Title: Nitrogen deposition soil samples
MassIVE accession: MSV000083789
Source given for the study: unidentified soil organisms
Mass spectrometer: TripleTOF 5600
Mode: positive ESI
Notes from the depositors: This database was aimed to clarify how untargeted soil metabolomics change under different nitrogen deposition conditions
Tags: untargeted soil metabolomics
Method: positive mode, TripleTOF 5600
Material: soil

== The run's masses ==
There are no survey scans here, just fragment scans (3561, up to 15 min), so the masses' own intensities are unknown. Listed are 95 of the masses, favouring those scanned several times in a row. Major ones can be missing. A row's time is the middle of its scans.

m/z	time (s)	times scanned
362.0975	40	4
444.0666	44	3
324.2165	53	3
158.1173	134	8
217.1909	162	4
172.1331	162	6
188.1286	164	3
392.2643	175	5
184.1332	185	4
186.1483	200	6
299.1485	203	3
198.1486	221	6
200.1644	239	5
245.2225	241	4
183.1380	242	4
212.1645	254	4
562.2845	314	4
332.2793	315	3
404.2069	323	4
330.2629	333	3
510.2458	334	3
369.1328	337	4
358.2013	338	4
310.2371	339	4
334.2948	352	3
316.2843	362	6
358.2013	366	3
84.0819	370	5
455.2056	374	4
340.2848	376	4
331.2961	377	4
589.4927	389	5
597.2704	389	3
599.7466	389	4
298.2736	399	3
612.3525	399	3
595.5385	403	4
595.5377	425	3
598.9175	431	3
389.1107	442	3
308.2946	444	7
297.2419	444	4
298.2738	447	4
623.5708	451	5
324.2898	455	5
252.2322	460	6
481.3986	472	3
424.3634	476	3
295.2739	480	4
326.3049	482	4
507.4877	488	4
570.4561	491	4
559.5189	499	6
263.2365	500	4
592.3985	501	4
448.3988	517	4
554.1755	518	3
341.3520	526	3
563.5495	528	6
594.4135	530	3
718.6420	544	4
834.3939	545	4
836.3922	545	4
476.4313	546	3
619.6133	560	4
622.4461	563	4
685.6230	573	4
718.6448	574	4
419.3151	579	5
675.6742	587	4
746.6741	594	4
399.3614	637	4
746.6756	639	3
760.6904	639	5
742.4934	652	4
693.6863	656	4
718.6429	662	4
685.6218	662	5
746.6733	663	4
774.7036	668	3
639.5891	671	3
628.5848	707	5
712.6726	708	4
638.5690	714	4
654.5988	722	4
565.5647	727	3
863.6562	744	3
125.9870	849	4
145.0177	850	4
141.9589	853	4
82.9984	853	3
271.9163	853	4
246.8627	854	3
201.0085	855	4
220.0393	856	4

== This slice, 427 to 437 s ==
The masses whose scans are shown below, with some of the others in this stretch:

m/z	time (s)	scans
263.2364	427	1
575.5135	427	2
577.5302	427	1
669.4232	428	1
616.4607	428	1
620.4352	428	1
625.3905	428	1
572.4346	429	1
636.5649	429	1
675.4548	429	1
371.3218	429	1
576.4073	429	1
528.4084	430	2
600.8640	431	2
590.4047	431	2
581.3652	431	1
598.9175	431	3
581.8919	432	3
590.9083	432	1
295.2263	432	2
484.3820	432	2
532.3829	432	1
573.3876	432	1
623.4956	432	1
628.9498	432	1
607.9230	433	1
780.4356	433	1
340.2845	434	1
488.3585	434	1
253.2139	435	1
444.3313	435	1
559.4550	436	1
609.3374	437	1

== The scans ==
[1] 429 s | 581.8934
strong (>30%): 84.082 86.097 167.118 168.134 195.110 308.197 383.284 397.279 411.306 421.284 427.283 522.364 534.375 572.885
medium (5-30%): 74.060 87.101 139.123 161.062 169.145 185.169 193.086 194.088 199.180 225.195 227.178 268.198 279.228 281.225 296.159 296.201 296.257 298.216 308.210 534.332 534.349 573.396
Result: Small ions: 139.123 C8H15N2+, 86.097 C5H12N+, 84.082 C5H10N+, 74.060 C3H8NO+. Often a marker: 86.097 (leucine or isoleucine immonium), 84.082 (lysine or pipecolate immonium); isomers are possible.

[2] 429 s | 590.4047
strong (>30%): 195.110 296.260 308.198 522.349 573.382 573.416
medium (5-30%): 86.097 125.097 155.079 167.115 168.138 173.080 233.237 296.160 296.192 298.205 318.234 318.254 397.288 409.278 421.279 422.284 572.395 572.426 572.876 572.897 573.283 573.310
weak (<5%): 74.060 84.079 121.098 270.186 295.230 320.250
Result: Precursor loses NH3 to 573.382, H2O to 572.395. Small ions: 86.097 C5H12N+. Often a marker: 86.097 (leucine or isoleucine immonium); isomers are possible.

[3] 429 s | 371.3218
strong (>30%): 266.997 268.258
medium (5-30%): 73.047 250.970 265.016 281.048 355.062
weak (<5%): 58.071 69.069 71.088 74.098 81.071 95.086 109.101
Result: Ion formula probably C21H43N2O3+. Some main peaks are unassigned, so the spectrum may be mixed.

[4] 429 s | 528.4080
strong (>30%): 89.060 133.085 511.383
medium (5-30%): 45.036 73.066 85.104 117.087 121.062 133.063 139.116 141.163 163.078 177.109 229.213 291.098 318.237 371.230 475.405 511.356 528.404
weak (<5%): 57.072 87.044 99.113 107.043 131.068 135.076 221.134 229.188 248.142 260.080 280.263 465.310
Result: Precursor loses NH3 to 511.383. C26H58NO9+; most likely C26H54O9 as [M+NH4]+. No structure assigned. Class: Organooxygen compounds. This scan alone may not settle the call.
Structure candidates for C26H54O9 [M+NH4]+, most likely first:
0.47 CCCCCCCCCCOCCOCCOCCOCCOCCOCCOCCOCCO
0.53 not listed

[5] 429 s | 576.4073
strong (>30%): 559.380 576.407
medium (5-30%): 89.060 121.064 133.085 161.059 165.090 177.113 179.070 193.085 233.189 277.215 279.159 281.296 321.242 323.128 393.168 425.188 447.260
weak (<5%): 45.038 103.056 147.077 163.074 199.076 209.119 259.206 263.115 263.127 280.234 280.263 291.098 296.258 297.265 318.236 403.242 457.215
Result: Precursor loses NH3 to 559.380. [M+NH4]+ of C30H54O9; a weak lead is Anapoe-X-114, CC(C)(C)CC(C)(C)c1ccc(OCCOCCOCCOCCOCCOCCOCCOCCO)cc1 or something close to it. Class: Benzene and substituted derivatives.
Structure candidates for C30H54O9 [M+NH4]+, most likely first:
0.41 Anapoe-X-114, CC(C)(C)CC(C)(C)c1ccc(OCCOCCOCCOCCOCCOCCOCCOCCO)cc1
0.06 CCCCCCCCc1ccc(OCCOCCOCCOCCOCCOCCOCCOCCO)cc1
0.53 not listed

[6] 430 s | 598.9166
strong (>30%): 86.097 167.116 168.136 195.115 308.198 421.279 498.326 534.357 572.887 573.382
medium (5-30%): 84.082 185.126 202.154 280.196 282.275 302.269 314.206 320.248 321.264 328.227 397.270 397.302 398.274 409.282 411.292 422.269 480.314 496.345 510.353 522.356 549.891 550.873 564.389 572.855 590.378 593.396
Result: Small ions: 86.097 C5H12N+, 84.082 C5H10N+. Often a marker: 86.097 (leucine or isoleucine immonium), 84.082 (lysine or pipecolate immonium); isomers are possible.

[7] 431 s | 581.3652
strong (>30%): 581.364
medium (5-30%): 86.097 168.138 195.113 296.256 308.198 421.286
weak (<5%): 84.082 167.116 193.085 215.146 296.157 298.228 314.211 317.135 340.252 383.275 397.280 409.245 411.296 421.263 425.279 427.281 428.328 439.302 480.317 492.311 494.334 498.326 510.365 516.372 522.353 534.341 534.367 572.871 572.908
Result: Appears at about the same time as scan 5, and together they fit one molecule, C30H54O9, as [M+NH4]+ there and [M+Na]+ here. Without that clue: Small ions: 86.097 C5H12N+, 84.082 C5H10N+. Often a marker: 86.097 (leucine or isoleucine immonium), 84.082 (lysine or pipecolate immonium); isomers are possible.

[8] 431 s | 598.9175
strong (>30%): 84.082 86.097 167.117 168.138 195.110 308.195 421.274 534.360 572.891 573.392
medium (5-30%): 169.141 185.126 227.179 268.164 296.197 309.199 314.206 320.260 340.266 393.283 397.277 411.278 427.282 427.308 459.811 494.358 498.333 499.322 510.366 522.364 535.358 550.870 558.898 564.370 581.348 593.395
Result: Small ions: 86.097 C5H12N+, 84.082 C5H10N+. Often a marker: 86.097 (leucine or isoleucine immonium), 84.082 (lysine or pipecolate immonium); isomers are possible.

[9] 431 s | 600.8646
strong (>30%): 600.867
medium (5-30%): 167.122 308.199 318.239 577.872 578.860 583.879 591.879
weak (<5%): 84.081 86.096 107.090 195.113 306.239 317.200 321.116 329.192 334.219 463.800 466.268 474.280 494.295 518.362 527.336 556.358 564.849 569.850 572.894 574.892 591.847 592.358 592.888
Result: Small ions: 86.096 C5H12N+, 84.081 C5H10N+. Often a marker: 86.096 (leucine or isoleucine immonium), 84.081 (lysine or pipecolate immonium); isomers are possible.

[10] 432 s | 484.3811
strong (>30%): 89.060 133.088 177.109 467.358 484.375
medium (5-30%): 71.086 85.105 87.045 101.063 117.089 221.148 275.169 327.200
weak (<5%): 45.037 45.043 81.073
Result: Precursor loses NH3 to 467.358. [M+NH4]+ of C24H50O8; a weak lead is CCCCCCCCCCOCCOCCOCCOCCOCCOCCOCCO or something close to it. Class: Organooxygen compounds.

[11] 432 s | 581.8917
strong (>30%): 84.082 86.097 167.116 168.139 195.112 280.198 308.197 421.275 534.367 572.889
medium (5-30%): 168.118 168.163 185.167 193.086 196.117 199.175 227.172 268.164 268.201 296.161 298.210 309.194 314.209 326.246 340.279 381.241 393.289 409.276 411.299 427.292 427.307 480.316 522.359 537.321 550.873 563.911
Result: Small ions: 86.097 C5H12N+, 84.082 C5H10N+. Often a marker: 86.097 (leucine or isoleucine immonium), 84.082 (lysine or pipecolate immonium); isomers are possible.

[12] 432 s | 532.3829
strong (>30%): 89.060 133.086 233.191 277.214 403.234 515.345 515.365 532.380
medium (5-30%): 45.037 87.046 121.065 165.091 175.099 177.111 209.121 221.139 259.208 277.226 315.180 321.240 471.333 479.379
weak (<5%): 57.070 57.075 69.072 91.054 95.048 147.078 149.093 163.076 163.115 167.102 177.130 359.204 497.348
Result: Ion formula probably C28H54NO8+. This scan alone may not settle the call.

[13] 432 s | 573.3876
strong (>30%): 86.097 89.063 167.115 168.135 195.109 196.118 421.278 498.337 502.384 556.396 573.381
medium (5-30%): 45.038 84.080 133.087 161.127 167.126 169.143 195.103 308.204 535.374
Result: Small ions: 86.097 C5H12N+, 84.080 C5H10N+. Often a marker: 86.097 (leucine or isoleucine immonium), 84.080 (lysine or pipecolate immonium); isomers are possible.

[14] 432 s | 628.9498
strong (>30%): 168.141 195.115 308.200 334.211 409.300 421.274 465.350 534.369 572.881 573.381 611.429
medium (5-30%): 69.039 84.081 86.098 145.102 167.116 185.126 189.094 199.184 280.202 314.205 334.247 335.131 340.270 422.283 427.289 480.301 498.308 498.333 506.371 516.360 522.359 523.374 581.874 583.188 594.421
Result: Small ions: 86.098 C5H12N+, 84.081 C5H10N+. Often a marker: 86.098 (leucine or isoleucine immonium), 84.081 (lysine or pipecolate immonium); isomers are possible.

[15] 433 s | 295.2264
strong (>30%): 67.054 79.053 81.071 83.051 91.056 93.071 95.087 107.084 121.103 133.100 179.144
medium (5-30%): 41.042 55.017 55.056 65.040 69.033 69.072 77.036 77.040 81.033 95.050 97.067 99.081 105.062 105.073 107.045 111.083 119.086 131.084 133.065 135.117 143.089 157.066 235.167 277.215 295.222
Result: Precursor loses H2O to 277.215. C18H31O3+; most likely C18H30O3 as [M+H]+. No structure assigned.

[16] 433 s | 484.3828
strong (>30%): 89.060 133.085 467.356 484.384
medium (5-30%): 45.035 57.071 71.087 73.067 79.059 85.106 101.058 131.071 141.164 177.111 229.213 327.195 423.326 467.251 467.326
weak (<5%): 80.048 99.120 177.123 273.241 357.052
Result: Precursor loses NH3 to 467.356. [M+NH4]+ of C24H50O8; a weak lead is CCCCCCCCCCOCCOCCOCCOCCOCCOCCOCCO or something close to it. Class: Organooxygen compounds.

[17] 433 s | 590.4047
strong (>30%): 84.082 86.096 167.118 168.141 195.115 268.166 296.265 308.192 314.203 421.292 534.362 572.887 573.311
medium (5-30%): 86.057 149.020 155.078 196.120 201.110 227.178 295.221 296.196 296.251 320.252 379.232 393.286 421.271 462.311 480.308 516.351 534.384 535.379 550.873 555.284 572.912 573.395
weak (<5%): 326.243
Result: Small ions: 86.096 C5H12N+, 84.082 C5H10N+. Often a marker: 86.096 (leucine or isoleucine immonium), 84.082 (lysine or pipecolate immonium); isomers are possible.

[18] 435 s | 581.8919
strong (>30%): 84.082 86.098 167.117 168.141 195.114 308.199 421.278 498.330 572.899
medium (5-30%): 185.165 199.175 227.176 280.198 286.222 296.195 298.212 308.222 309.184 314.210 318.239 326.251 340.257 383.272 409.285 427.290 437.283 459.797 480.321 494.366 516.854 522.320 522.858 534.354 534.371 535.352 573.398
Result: Small ions: 86.098 C5H12N+, 84.082 C5H10N+. Often a marker: 86.098 (leucine or isoleucine immonium), 84.082 (lysine or pipecolate immonium); isomers are possible.

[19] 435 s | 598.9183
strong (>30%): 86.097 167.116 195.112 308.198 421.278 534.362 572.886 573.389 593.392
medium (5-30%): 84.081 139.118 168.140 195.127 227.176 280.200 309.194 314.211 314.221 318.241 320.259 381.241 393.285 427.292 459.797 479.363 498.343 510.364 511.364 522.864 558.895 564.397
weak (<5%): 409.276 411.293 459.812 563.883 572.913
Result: Small ions: 86.097 C5H12N+, 84.081 C5H10N+. Often a marker: 86.097 (leucine or isoleucine immonium), 84.081 (lysine or pipecolate immonium); isomers are possible.

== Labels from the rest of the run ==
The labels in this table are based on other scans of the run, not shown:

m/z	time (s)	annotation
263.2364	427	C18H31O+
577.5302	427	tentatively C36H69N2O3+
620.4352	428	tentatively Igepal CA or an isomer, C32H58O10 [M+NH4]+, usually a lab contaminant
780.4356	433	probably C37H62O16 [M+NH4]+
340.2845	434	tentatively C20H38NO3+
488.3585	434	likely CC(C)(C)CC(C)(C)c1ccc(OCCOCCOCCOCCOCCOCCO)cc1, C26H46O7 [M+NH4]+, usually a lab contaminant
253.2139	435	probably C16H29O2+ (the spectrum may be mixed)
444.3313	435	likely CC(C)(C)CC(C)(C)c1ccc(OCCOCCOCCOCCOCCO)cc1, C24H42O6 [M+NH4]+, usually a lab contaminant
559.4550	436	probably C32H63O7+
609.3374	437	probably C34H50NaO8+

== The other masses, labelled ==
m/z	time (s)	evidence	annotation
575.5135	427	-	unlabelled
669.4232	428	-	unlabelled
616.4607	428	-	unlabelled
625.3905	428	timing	probably [M+Na]+ of the molecule that gives 620.4352 (tentatively Igepal CA or an isomer), usually a lab contaminant
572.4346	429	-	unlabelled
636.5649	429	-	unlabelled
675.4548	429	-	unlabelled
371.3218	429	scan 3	tentatively C21H43N2O3+ (the spectrum may be mixed)
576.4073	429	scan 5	tentatively Anapoe-X-114 or an isomer, C30H54O9 [M+NH4]+, usually a lab contaminant
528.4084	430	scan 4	probably C26H54O9 [M+NH4]+
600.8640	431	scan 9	unlabelled
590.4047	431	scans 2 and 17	unlabelled
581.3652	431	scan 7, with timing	probably [M+Na]+ of the molecule that gives 576.4073 (tentatively Anapoe-X-114 or an isomer), usually a lab contaminant
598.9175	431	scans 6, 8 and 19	unlabelled
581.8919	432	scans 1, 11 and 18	unlabelled
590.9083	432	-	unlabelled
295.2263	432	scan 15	probably C18H30O3 [M+H]+
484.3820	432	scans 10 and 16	tentatively CCCCCCCCCCOCCOCCOCCOCCOCCOCCOCCO or an isomer, C24H50O8 [M+NH4]+, usually a lab contaminant
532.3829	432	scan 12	tentatively C28H54NO8+
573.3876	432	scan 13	unlabelled
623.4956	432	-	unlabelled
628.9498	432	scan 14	unlabelled
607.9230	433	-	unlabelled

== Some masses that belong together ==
- At 428 s, 2 masses probably come from one molecule, tentatively Igepal CA or an isomer (C32H58O10), usually a lab contaminant: 620.4352 [M+NH4]+ and 625.3905 [M+Na]+.
- At 429 s, 2 masses probably come from one molecule, tentatively Anapoe-X-114 or an isomer (C30H54O9), usually a lab contaminant: 576.4073 [M+NH4]+ and 581.3652 [M+Na]+.